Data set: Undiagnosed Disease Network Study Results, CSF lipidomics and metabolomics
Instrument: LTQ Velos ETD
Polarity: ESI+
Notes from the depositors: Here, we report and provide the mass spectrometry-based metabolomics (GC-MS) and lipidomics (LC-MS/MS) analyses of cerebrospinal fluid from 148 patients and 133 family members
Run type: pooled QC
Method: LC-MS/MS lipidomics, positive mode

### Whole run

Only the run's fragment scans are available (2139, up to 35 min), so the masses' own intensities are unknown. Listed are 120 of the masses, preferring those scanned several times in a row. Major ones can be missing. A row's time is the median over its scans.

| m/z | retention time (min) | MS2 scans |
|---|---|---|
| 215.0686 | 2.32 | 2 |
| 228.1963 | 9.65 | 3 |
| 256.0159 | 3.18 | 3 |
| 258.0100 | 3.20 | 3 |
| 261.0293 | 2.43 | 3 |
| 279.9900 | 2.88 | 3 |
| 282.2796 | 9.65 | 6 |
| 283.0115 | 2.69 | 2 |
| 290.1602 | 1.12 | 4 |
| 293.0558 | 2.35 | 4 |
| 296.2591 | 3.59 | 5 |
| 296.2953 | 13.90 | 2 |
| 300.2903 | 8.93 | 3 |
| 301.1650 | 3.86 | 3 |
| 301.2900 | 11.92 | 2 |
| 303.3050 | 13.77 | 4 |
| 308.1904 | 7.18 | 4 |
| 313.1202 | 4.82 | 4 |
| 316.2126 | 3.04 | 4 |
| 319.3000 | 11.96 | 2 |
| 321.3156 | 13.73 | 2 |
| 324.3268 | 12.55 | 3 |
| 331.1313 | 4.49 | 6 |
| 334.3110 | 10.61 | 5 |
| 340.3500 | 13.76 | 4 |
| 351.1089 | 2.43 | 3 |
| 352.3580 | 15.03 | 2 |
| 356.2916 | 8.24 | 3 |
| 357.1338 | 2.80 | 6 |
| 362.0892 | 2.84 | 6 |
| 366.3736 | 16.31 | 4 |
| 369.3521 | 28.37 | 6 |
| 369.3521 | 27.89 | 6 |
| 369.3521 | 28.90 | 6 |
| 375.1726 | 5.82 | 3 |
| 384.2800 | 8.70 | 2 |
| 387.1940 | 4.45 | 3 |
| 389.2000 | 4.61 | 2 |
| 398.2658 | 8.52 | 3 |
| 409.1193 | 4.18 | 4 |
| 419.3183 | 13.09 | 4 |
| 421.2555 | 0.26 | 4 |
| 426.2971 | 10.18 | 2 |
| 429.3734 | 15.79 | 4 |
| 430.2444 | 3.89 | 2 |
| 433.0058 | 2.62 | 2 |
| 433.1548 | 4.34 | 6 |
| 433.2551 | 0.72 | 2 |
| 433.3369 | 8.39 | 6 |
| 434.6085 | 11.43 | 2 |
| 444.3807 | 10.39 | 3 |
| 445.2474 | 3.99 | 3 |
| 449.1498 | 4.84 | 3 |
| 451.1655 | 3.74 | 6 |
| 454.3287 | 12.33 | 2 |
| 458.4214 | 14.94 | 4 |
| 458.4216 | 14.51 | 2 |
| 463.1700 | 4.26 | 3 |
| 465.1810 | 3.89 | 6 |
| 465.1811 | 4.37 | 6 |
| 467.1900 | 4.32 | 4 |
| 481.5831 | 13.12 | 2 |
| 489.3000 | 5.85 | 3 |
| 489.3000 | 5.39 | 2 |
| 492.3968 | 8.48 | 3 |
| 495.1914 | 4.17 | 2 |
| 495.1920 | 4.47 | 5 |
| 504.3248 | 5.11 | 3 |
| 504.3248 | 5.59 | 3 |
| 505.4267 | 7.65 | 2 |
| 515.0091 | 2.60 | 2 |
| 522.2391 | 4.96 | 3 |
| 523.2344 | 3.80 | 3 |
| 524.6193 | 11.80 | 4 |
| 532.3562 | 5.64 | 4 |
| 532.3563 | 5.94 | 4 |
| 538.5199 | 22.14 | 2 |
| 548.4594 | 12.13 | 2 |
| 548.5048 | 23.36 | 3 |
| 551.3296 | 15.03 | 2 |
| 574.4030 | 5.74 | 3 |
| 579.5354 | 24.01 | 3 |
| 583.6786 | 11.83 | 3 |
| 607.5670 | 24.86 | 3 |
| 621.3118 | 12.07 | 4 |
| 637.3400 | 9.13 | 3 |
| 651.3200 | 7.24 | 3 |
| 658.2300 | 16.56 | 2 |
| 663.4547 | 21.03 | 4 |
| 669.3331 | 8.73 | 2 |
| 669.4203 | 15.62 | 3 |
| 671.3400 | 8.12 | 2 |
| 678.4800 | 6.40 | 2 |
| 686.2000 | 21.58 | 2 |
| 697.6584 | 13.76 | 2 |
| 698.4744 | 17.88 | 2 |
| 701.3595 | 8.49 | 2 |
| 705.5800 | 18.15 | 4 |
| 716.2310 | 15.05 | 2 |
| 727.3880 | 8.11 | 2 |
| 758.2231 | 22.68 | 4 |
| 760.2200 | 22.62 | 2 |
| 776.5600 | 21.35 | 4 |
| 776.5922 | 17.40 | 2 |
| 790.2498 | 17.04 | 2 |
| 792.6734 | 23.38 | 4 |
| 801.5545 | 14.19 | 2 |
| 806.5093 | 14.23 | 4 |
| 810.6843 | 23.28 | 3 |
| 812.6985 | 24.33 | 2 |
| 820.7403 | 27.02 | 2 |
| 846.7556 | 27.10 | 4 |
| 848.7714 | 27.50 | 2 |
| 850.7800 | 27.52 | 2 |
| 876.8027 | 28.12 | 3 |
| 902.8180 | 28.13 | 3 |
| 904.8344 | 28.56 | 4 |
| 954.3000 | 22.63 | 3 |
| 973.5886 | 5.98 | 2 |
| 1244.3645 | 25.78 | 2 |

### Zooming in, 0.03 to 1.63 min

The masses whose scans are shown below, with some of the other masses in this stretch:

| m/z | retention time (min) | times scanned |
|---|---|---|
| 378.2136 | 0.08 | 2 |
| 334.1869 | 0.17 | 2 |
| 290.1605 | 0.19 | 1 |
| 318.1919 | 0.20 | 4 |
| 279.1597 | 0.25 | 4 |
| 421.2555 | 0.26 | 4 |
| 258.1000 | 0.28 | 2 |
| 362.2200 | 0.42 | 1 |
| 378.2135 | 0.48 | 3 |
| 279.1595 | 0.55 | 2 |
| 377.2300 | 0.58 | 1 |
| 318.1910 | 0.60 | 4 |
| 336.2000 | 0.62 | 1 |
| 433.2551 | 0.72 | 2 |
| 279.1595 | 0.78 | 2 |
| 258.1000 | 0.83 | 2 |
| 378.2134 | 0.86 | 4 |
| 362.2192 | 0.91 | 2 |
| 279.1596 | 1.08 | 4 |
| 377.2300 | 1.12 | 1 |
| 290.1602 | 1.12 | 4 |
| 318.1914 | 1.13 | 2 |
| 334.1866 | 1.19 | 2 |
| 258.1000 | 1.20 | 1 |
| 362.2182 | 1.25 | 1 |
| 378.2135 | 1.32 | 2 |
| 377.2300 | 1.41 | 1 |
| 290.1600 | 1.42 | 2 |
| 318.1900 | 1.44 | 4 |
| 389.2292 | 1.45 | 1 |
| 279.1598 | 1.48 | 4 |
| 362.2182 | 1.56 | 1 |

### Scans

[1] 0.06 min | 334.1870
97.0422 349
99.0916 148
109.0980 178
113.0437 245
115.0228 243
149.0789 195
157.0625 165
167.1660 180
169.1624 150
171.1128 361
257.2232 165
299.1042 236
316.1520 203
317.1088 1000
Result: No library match. No formula scored well. Low-mass fragments fit 99.0916 C5H11N2+.

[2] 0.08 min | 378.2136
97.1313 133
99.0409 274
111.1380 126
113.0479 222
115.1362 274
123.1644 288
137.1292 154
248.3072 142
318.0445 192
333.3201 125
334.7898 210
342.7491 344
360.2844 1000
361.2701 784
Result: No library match. No formula scored well.

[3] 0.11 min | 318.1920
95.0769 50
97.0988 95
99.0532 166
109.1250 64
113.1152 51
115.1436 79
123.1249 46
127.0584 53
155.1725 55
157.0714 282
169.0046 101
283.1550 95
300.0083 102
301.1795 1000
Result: The ion is C15H28NO6+. This scan alone may not settle the call. Some main peaks are unassigned, so the spectrum may be mixed.

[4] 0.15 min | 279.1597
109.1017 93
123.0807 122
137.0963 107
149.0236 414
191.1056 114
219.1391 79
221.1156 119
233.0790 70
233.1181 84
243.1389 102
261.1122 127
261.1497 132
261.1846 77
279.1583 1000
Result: Likely formula C16H22O4 ([M+H]+, ion C16H23O4+). Confidence 0.86.
Ranked candidates for C16H22O4 [M+H]+: Dibutyl phthalate, CCCCOC(=O)c1ccccc1C(=O)OCCCC 0.15; other 0.85
Assigned peaks: 109.1017 C8H13+; 123.0807 C8H11O+; 137.0963 C9H13O+; 149.0236 C8H5O3+; 219.1391 C14H19O2+ (C2H4O2 lost); 233.1181 C14H17O3+ (C2H6O lost); 243.1389 C16H19O2+ (2 H2O lost); 261.1497 C16H21O3+ (H2O lost); 279.1583 C16H23O4+ (precursor)

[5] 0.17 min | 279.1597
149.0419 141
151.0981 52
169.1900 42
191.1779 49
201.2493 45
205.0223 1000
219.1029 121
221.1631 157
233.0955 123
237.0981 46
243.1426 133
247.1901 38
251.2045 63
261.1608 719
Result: The ion is C16H23O4+. This scan alone may not settle the call. Some main peaks are unassigned, so the spectrum may be mixed.

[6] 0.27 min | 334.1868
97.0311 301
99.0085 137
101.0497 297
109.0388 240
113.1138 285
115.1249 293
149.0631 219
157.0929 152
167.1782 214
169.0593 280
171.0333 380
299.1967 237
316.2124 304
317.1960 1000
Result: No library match. No formula scored well. Low-mass fragments fit 99.0085 C4H3O3+.

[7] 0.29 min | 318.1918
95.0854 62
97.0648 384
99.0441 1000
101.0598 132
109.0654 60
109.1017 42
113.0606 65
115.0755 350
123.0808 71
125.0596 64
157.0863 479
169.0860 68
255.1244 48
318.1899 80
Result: Likely formula C15H24O6 ([M+NH4]+, ion C15H28NO6+). Confidence 0.87.
Ranked candidates for C15H24O6 [M+NH4]+: CC=COC1C(C2COC(C)(C)O2)OC2OC(C)(C)OC21 0.11; other 0.89
Assigned peaks: 95.0854 C7H11+; 97.0648 C6H9O+; 99.0441 C5H7O2+; 101.0598 C5H9O2+; 109.0654 C7H9O+; 109.1017 C8H13+; 113.0606 C6H9O2+; 115.0755 C6H11O2+; 123.0808 C8H11O+; 125.0596 C7H9O2+; 157.0863 C8H13O3+; 169.0860 C9H13O3+; 255.1244 C13H19O5+; 318.1899 C15H28NO6+ (precursor)

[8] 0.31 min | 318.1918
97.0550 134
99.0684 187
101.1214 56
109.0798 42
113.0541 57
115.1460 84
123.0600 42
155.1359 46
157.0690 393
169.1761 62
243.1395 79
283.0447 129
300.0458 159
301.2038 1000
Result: The ion is C15H28NO6+. This scan alone may not settle the call. Some main peaks are unassigned, so the spectrum may be mixed.

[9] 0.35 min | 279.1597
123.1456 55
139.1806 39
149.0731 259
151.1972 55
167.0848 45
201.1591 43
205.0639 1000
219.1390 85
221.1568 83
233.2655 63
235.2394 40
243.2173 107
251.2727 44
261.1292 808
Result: The ion is C16H23O4+. This scan alone may not settle the call. Some main peaks are unassigned, so the spectrum may be mixed.

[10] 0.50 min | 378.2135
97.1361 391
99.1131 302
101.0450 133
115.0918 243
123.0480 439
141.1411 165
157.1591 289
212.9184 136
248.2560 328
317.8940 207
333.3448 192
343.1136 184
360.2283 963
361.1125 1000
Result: Tentative composition C17H32NO8+. This scan alone may not settle the call. Some main peaks are unassigned, so the spectrum may be mixed.

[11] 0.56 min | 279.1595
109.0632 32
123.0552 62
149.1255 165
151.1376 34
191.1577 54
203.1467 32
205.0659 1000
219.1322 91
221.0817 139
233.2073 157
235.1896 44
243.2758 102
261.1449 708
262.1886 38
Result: Tentative composition C16H23O4+. Some main peaks are unassigned, so the spectrum may be mixed.

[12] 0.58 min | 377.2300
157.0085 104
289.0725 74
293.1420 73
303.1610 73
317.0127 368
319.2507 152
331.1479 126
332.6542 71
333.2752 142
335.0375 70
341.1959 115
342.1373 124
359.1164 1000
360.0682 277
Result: Tentative composition C20H34NaO5+. This scan alone may not settle the call. Some main peaks are unassigned, so the spectrum may be mixed.

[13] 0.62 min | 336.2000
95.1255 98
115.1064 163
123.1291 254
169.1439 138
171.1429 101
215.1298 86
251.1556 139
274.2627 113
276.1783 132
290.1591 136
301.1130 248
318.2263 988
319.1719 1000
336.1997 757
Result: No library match. No formula scored well. Mass differences fit C2H6O to 290.1591, C2H4O2 to 276.1783.

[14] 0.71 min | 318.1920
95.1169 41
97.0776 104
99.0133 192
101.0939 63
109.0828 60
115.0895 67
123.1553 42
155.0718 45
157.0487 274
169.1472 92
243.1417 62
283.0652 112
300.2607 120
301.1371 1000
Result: The ion is C15H28NO6+. This scan alone may not settle the call. Some main peaks are unassigned, so the spectrum may be mixed.

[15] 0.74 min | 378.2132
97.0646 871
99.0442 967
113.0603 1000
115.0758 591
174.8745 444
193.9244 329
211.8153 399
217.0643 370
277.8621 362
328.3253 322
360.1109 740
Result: Tentative composition C17H32NO8+. Confidence 0.56.
Assigned peaks: 97.0646 C6H9O+; 99.0442 C5H7O2+; 113.0603 C6H9O2+; 115.0758 C6H11O2+

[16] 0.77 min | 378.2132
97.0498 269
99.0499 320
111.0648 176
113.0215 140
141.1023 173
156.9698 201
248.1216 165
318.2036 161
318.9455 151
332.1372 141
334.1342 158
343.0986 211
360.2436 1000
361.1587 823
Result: Tentative composition C17H32NO8+. This scan alone may not settle the call. Some main peaks are unassigned, so the spectrum may be mixed.

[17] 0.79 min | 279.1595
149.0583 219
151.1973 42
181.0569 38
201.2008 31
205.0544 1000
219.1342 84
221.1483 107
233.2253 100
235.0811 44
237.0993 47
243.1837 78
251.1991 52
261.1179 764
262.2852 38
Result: The ion is C16H23O4+. This scan alone may not settle the call. Some main peaks are unassigned, so the spectrum may be mixed.

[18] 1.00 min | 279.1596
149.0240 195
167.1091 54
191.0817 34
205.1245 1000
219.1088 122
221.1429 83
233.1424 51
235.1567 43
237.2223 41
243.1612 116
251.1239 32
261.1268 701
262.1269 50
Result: The ion is C16H23O4+. This scan alone may not settle the call. Some main peaks are unassigned, so the spectrum may be mixed.

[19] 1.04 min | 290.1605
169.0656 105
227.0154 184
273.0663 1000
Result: The ion is C13H24NO6+. This scan alone may not settle the call. Some main peaks are unassigned, so the spectrum may be mixed.

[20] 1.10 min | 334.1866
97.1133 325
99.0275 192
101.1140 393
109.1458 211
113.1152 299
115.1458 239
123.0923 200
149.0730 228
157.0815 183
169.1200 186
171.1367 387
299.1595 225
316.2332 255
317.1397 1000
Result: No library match. No formula scored well. Low-mass fragments fit 123.0923 C7H11N2+.

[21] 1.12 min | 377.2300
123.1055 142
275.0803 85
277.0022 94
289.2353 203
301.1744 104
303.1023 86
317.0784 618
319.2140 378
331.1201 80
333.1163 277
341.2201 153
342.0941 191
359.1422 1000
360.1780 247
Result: Tentative composition C20H34NaO5+. This scan alone may not settle the call. Some main peaks are unassigned, so the spectrum may be mixed.

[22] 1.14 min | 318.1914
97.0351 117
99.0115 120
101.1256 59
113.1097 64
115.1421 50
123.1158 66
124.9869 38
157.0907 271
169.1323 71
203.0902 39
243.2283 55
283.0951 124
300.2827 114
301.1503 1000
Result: The ion is C15H28NO6+. This scan alone may not settle the call.

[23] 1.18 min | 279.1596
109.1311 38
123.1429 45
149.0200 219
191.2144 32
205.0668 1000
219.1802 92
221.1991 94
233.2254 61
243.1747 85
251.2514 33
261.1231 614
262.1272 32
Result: Tentative composition C16H23O4+. Some main peaks are unassigned, so the spectrum may be mixed.

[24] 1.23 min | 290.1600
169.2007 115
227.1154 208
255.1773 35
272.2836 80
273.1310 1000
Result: The ion is C13H24NO6+. This scan alone may not settle the call.

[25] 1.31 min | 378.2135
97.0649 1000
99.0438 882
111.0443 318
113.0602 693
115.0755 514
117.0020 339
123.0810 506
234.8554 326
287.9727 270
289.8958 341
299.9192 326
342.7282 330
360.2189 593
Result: Tentative composition C17H32NO8+. This scan alone may not settle the call. Confidence 0.69.
Assigned peaks: 97.0649 C6H9O+; 99.0438 C5H7O2+; 111.0443 C6H7O2+; 113.0602 C6H9O2+; 115.0755 C6H11O2+; 123.0810 C8H11O+

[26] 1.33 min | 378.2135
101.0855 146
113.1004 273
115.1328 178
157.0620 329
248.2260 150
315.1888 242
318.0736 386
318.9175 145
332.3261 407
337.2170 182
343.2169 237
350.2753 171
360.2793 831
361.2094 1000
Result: Tentative composition C17H32NO8+. This scan alone may not settle the call.

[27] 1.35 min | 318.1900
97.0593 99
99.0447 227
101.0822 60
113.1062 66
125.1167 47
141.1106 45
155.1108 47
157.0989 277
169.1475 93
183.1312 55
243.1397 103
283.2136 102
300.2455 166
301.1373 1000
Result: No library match. No formula scored well. Low-mass fragments fit 101.0822 C3H9N4+, 99.0447 C5H7O2+.

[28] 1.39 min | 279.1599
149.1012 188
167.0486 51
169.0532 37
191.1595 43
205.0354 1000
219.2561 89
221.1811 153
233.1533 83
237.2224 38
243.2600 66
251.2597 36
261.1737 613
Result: The ion is C16H23O4+. This scan alone may not settle the call. Some main peaks are unassigned, so the spectrum may be mixed.

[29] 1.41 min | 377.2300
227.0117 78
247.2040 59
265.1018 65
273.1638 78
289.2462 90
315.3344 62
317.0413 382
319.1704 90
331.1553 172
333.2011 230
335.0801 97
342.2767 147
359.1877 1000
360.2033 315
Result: Tentative composition C20H34NaO5+. This scan alone may not settle the call.

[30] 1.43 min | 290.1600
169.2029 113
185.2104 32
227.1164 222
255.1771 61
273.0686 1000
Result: The ion is C13H24NO6+. This scan alone may not settle the call. Some main peaks are unassigned, so the spectrum may be mixed.

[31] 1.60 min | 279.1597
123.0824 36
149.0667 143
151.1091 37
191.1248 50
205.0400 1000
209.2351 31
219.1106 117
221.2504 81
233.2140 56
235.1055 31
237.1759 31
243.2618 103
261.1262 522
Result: The ion is C16H23O4+. This scan alone may not settle the call. Some main peaks are unassigned, so the spectrum may be mixed.

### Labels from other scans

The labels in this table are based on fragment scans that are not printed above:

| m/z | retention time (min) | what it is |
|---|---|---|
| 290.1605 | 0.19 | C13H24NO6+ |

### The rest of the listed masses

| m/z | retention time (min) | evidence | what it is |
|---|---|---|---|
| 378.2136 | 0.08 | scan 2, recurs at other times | unassigned (perhaps background, or a peak's tail) |
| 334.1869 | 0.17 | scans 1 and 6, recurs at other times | unassigned (perhaps background, or a peak's tail) |
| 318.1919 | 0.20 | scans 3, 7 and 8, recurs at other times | probably C15H24O6 [M+NH4]+ (perhaps background, or a peak's tail) |
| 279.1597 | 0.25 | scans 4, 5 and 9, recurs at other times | probably C16H22O4 [M+H]+ (perhaps background, or a peak's tail) |
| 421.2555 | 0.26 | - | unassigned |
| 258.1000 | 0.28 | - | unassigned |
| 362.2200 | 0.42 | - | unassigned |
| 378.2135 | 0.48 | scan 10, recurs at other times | tentatively C17H32NO8+ (the spectrum may be mixed) (perhaps background, or a peak's tail) |
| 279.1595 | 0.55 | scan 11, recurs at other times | tentatively C16H23O4+ (the spectrum may be mixed) (perhaps background, or a peak's tail) |
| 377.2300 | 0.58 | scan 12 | tentatively C20H34NaO5+ (the spectrum may be mixed) |
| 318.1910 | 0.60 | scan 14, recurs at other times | probably C15H28NO6+ (the spectrum may be mixed) (perhaps background, or a peak's tail) |
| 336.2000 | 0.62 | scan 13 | unassigned |
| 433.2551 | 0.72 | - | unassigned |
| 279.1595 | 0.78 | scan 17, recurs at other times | probably C16H23O4+ (the spectrum may be mixed) (perhaps background, or a peak's tail) |
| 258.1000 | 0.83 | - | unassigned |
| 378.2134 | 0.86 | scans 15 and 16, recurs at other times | tentatively C17H32NO8+ (perhaps background, or a peak's tail) |
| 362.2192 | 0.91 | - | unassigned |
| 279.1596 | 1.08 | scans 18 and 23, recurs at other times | probably C16H23O4+ (the spectrum may be mixed) (perhaps background, or a peak's tail) |
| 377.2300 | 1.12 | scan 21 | tentatively C20H34NaO5+ (the spectrum may be mixed) |
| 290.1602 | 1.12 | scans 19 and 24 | probably C13H24NO6+ (the spectrum may be mixed) |
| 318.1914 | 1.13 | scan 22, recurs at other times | probably C15H28NO6+ (perhaps background, or a peak's tail) |
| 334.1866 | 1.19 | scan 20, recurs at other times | unassigned (perhaps background, or a peak's tail) |
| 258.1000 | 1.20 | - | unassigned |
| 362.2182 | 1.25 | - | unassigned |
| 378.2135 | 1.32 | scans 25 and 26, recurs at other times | tentatively C17H32NO8+ (perhaps background, or a peak's tail) |
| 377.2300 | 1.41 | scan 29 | tentatively C20H34NaO5+ |
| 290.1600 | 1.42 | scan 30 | probably C13H24NO6+ (the spectrum may be mixed) |
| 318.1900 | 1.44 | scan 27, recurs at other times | unassigned (perhaps background, or a peak's tail) |
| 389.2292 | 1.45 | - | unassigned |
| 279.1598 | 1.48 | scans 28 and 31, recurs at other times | probably C16H23O4+ (the spectrum may be mixed) (perhaps background, or a peak's tail) |
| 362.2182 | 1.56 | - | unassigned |